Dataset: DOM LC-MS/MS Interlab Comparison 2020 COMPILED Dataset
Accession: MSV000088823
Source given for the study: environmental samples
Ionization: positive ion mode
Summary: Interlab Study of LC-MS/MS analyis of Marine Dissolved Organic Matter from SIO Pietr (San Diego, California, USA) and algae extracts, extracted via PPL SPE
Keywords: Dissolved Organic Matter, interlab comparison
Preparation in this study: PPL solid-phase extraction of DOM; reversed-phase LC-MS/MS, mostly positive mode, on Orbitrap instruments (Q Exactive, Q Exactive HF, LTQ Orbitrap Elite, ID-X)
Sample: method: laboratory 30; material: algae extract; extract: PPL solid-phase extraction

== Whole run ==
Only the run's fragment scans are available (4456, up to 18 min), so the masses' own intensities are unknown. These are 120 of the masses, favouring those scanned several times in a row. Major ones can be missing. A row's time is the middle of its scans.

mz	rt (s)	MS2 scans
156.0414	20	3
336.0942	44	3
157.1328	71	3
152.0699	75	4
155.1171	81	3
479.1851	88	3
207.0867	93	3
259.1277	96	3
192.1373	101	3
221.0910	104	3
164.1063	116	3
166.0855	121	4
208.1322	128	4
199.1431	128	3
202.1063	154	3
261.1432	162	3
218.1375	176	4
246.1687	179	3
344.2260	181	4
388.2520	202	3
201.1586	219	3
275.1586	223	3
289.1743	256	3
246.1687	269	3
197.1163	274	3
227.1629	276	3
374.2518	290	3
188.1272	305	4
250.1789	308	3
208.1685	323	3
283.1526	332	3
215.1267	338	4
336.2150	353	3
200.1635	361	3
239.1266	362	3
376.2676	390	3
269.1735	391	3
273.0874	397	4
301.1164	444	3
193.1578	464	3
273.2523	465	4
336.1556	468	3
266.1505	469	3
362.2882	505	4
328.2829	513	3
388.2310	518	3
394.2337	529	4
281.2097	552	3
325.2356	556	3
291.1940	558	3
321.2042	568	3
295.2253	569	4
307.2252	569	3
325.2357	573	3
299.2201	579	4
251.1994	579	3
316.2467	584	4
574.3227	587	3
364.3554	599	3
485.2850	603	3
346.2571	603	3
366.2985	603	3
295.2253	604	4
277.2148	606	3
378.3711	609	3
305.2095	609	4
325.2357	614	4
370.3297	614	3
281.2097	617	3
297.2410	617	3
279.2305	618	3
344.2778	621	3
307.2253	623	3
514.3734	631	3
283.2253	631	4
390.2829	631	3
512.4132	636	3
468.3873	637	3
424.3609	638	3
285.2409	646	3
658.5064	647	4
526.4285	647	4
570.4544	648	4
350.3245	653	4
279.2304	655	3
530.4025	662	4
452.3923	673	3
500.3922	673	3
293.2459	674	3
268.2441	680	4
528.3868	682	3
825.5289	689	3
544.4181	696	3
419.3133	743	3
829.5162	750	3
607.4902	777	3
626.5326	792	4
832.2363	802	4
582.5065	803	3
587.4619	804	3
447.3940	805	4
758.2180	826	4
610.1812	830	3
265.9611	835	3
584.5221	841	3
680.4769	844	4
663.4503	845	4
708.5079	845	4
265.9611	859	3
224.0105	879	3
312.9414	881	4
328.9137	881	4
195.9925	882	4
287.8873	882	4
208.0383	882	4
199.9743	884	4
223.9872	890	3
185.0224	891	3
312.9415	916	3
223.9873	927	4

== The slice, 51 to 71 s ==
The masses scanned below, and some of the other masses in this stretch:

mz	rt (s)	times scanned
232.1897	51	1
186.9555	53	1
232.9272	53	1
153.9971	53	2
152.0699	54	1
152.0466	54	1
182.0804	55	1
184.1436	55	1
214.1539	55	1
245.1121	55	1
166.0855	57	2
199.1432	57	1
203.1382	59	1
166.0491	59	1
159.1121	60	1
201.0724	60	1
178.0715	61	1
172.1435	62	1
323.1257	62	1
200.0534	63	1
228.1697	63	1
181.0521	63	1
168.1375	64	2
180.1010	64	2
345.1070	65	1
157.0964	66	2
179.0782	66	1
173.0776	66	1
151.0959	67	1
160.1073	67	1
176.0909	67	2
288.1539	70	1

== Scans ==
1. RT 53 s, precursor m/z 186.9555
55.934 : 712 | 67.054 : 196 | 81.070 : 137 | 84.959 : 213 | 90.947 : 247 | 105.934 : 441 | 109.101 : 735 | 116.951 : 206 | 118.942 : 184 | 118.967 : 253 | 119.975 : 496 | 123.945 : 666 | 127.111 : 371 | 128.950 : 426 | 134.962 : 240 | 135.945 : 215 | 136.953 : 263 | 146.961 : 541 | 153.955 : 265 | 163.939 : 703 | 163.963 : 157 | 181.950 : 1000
Reads as inorganic or metal-containing ion. Confidence 0.80.

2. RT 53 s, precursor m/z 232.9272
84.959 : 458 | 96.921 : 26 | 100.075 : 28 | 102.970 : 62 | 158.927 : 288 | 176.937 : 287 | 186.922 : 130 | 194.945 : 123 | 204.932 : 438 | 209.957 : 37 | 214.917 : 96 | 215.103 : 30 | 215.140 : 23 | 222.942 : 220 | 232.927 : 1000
Reads as inorganic or metal-containing ion. Confidence 0.80.

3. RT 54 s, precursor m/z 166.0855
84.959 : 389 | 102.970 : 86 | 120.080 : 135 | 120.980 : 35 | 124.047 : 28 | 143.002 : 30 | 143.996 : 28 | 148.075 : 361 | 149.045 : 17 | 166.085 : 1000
The ion is C9H12NO2+. Confidence 0.99.
Assigned peaks: 120.080 C8H10N+ loss of CH2O2; 148.075 C9H10NO+ loss of H2O; 166.085 C9H12NO2+ precursor

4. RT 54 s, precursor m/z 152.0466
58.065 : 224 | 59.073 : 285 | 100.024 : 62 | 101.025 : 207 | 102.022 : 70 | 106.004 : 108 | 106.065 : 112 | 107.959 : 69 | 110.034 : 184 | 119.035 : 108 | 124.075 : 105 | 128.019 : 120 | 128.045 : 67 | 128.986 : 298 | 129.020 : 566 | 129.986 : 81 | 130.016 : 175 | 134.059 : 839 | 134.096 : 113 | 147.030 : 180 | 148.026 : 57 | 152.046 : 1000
Low-mass fragments fit 110.034 C4H4N3O+, 58.065 C3H8N+. Formula: undetermined. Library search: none.

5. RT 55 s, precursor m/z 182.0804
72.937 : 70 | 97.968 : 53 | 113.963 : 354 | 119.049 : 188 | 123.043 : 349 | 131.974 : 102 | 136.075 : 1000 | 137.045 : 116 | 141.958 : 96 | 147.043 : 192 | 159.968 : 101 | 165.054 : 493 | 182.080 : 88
Tentatively Tyrosine, NC(Cc1ccc(O)cc1)C(=O)O (C9H11NO3, [M+H]+). Confidence 0.56. Likely class: Carboxylic acids and derivatives.
Possible structures for C9H11NO3 [M+H]+ (probability): 0.56 Tyrosine, NC(Cc1ccc(O)cc1)C(=O)O; 0.44 something else
Assigned peaks: 119.049 C8H7O+ loss of CH5NO2; 123.043 C7H7O2+ loss of C2H5NO; 136.075 C8H10NO+ loss of CH2O2; 147.043 C9H7O2+ loss of H2O + NH3; 165.054 C9H9O3+ loss of NH3; 182.080 C9H12NO3+ precursor

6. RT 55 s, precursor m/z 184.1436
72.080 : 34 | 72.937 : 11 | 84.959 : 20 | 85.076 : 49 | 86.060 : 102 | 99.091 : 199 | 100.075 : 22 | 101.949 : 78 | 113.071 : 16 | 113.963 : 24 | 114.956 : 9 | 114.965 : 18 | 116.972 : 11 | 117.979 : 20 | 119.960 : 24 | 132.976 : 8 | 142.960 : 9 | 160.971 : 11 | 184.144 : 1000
Best ion formula, uncertain: C9H18N3O+. The call may need more than this one scan. Confidence 0.83.
Assigned peaks: 72.080 C4H10N+; 85.076 C4H9N2+ loss of C5H9NO; 86.060 C4H8NO+ loss of C5H10N2; 99.091 C5H11N2+ loss of C4H7NO; 100.075 C5H10NO+ loss of C4H8N2; 113.071 C5H9N2O+ loss of C4H9N; 184.144 C9H18N3O+ precursor

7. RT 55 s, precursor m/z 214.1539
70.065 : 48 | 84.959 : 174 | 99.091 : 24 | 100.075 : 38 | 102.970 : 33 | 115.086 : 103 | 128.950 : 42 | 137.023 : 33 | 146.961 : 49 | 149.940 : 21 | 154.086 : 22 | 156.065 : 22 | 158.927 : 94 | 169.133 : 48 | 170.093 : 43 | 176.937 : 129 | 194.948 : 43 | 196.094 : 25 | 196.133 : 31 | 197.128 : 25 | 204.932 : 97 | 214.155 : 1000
Best ion formula, uncertain: C10H20N3O2+. The call may need more than this one scan.

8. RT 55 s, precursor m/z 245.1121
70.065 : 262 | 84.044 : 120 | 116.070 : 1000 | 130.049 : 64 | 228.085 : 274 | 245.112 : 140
Tentatively gamma-Glutamylproline, NC(CCC(=O)N1CCCC1C(=O)O)C(=O)O (C10H16N2O5, [M+H]+). Confidence 0.62. Likely class: Carboxylic acids and derivatives.
Possible structures for C10H16N2O5 [M+H]+ (probability): 0.62 gamma-Glutamylproline, NC(CCC(=O)N1CCCC1C(=O)O)C(=O)O; 0.04 Glu-Pro, NC(CCC(=O)O)C(=O)N1CCCC1C(=O)O; 0.34 something else
Assigned peaks: 70.065 C4H8N+; 84.044 C4H6NO+; 116.070 C5H10NO2+; 130.049 C5H8NO3+; 228.085 C10H14NO5+ loss of NH3; 245.112 C10H17N2O5+ precursor

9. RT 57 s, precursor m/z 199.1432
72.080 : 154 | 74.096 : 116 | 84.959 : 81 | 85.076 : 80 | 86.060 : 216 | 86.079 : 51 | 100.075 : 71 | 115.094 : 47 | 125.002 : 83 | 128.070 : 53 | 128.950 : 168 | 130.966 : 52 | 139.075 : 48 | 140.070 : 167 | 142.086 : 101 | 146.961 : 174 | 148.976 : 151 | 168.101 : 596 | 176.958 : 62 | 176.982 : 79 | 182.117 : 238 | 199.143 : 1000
Likely formula C10H18N2O2 ([M+H]+, ion C10H19N2O2+). Confidence 0.79.
Assigned peaks: 72.080 C4H10N+; 74.096 C4H12N+; 85.076 C4H9N2+; 86.060 C4H8NO+; 100.075 C5H10NO+ loss of C5H9NO; 128.070 C6H10NO2+ loss of C4H9N; 139.075 C8H11O2+ loss of C2H8N2; 140.070 C7H10NO2+ loss of C3H9N; 142.086 C7H12NO2+ loss of C3H7N; 168.101 C9H14NO2+ loss of CH5N; 182.117 C10H16NO2+ loss of NH3; 199.143 C10H19N2O2+ precursor

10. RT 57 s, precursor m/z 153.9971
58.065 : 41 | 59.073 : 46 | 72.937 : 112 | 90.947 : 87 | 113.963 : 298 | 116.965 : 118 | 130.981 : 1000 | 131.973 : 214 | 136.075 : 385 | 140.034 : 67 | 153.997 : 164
Reads as inorganic or metal-containing ion. Confidence 0.80.

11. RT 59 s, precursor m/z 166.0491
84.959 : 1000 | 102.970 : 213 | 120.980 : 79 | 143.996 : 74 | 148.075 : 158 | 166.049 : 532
Reads as calcium adduct ion (CaC2H12N3O3+). Confidence 0.59.

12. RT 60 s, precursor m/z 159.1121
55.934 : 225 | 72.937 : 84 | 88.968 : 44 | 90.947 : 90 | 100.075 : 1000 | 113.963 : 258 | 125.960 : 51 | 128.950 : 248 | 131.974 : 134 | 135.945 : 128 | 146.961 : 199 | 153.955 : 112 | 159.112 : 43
Likely formula C7H14N2O2 ([M+H]+, ion C7H15N2O2+). Some main peaks are unassigned, so the spectrum may be mixed.

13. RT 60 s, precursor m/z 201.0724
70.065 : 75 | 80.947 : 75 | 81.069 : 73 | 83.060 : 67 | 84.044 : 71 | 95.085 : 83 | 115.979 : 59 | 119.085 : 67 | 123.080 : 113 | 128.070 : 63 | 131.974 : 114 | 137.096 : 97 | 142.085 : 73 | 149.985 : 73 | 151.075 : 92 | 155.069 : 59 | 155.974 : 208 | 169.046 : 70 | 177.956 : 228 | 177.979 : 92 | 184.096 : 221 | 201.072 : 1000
Losses from the precursor: CH4O to 169.046. Low-mass fragments fit 128.070 C6H10NO2+, 84.044 C4H6NO+, 83.060 C4H7N2+, 70.065 C4H8N+. Formula: undetermined. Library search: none.

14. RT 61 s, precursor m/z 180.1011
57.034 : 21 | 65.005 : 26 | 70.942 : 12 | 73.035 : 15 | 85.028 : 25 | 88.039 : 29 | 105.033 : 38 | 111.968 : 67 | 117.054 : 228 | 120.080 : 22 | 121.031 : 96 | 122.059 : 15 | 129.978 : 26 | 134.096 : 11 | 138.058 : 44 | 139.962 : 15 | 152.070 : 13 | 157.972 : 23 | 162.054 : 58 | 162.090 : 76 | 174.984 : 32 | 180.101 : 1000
Likely formula C10H13NO2 ([M+H]+, ion C10H14NO2+).

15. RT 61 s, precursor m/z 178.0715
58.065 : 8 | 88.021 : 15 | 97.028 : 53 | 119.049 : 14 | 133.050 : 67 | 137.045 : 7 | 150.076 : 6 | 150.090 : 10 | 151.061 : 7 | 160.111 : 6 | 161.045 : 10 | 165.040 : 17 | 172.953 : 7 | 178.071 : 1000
Likely formula C7H7N5O ([M+H]+, ion C7H8N5O+).

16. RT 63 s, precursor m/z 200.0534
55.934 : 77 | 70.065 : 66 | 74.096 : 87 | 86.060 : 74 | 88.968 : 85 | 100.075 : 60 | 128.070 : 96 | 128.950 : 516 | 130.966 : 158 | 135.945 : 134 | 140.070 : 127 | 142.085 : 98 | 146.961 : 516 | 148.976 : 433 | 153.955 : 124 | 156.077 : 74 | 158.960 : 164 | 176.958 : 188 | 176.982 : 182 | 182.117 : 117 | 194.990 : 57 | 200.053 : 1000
Appears at about the same time as scan 15, and the two masses fit one molecule, C7H7N5O, as [M+H]+ there and [M+Na]+ here. So this ion is probably C7H7N5NaO+.

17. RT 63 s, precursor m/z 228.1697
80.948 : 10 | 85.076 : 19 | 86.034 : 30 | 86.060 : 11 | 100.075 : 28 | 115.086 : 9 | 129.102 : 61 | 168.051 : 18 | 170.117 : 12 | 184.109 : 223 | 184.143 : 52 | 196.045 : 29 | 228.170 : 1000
Best ion formula, uncertain: C11H22N3O2+. Another ion of the same compound would help confirm this.

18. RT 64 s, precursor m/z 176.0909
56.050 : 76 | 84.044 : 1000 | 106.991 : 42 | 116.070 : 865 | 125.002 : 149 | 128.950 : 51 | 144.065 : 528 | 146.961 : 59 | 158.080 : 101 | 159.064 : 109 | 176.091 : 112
Tentatively dimethyl 2-aminopentanedioate, COC(=O)CCC(N)C(=O)OC (C7H13NO4, [M+H]+). Confidence 0.69. Likely class: Carboxylic acids and derivatives.
Possible structures for C7H13NO4 [M+H]+ (probability): 0.69 dimethyl 2-aminopentanedioate, COC(=O)CCC(N)C(=O)OC; 0.31 something else
Assigned peaks: 56.050 C3H6N+; 84.044 C4H6NO+ loss of C3H8O3; 116.070 C5H10NO2+ loss of C2H4O2; 144.065 C6H10NO3+ loss of CH4O; 158.080 C7H12NO3+ loss of H2O; 159.064 C7H11O4+ loss of NH3; 176.091 C7H14NO4+ precursor

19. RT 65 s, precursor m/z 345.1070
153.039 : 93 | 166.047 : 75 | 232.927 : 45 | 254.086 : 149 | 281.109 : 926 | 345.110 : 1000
Ranked ion formulas (unconfirmed): C18H21N2OS2+, score 0.32. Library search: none.

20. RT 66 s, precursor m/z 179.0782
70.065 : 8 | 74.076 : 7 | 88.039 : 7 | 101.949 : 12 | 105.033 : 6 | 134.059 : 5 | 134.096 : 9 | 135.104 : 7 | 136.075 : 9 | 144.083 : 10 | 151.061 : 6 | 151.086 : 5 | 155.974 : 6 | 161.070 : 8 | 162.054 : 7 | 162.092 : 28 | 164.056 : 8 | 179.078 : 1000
The ion is C7H12N2NaO2+. Another ion of the same compound would help confirm this.

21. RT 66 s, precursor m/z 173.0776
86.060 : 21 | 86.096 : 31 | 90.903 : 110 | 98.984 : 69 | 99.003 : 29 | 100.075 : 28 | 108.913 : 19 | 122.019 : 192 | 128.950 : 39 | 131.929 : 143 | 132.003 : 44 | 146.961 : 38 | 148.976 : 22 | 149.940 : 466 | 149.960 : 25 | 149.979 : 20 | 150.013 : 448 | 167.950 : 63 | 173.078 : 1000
Reads as inorganic or metal-containing ion. A better scan would help confirm this. Confidence 0.78.

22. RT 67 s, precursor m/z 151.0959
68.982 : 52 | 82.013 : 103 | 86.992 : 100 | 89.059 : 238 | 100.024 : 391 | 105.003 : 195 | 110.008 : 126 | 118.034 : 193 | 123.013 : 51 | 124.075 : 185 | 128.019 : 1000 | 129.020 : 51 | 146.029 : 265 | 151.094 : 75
The ion is C6H15O4+. Some main peaks are unassigned, so the spectrum may be mixed.

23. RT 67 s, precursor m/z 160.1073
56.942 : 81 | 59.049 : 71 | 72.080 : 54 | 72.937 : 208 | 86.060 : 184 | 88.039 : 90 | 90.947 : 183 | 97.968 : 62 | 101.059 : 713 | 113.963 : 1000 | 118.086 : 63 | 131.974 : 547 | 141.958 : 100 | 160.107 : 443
Reads as inorganic or metal-containing ion. Confidence 0.80.

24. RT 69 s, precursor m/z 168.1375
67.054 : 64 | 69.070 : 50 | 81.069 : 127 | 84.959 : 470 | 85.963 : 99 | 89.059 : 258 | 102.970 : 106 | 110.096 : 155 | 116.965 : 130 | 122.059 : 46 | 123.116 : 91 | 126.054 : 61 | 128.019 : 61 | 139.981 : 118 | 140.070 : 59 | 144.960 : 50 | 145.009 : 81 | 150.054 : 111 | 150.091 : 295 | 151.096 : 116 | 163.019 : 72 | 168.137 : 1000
The ion is C10H18NO+.

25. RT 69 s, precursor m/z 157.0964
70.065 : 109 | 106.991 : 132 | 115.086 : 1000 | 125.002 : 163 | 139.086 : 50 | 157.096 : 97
Likely formula C7H12N2O2 ([M+H]+, ion C7H13N2O2+). Confidence 0.81.
Possible structures for C7H12N2O2 [M+H]+ (probability): 0.33 CC(=O)NC1CCCNC1=O; 0.67 something else
Assigned peaks: 70.065 C4H8N+ loss of C3H5NO2; 115.086 C5H11N2O+ loss of C2H2O; 139.086 C7H11N2O+ loss of H2O; 157.096 C7H13N2O2+ precursor

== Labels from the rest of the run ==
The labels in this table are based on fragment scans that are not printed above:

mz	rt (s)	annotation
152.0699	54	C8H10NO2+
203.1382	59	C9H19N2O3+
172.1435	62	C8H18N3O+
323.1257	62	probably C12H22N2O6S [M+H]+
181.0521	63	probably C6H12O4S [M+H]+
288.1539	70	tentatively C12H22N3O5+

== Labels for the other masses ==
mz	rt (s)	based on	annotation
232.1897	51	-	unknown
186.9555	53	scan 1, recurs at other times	probably an inorganic or metal-containing ion (perhaps background, or a peak's tail)
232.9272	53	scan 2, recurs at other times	probably an inorganic or metal-containing ion (perhaps background, or a peak's tail)
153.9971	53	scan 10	probably an inorganic or metal-containing ion
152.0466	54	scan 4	unknown
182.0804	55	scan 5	tentatively Tyrosine, C9H11NO3 [M+H]+
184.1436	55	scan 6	tentatively C9H18N3O+
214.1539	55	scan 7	tentatively C10H20N3O2+
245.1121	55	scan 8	tentatively gamma-Glutamylproline, C10H16N2O5 [M+H]+
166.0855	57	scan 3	C9H12NO2+
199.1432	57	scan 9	probably C10H18N2O2 [M+H]+
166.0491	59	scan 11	probably a calcium adduct ion
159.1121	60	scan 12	probably C7H14N2O2 [M+H]+ (the spectrum may be mixed)
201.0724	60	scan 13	unknown
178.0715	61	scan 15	probably C7H7N5O [M+H]+
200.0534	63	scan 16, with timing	probably [M+Na]+ of the molecule that gives 178.0715 (C7H7N5O)
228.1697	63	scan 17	tentatively C11H22N3O2+
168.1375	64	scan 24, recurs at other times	probably C10H18NO+ (perhaps background, or a peak's tail)
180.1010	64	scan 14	probably C10H13NO2 [M+H]+
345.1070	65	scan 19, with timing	probably [M+Na]+ of the molecule that gives 323.1257 (C12H22N2O6S)
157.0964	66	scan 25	probably C7H12N2O2 [M+H]+
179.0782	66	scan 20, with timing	probably [M+Na]+ of the molecule that gives 157.0964 (C7H12N2O2)
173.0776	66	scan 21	probably an inorganic or metal-containing ion
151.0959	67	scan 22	probably C6H15O4+ (the spectrum may be mixed)
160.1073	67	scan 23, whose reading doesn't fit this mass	unknown
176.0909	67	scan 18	tentatively dimethyl 2-aminopentanedioate, C7H13NO4 [M+H]+

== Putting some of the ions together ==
- At 61 s, 2 masses probably come from one molecule, C7H7N5O: 178.0715 [M+H]+ and 200.0534 [M+Na]+.
- At 62 s, 2 masses probably come from one molecule, C12H22N2O6S: 323.1257 [M+H]+ and 345.1070 [M+Na]+.
- At 66 s, 2 masses probably come from one molecule, C7H12N2O2: 157.0964 [M+H]+ and 179.0782 [M+Na]+.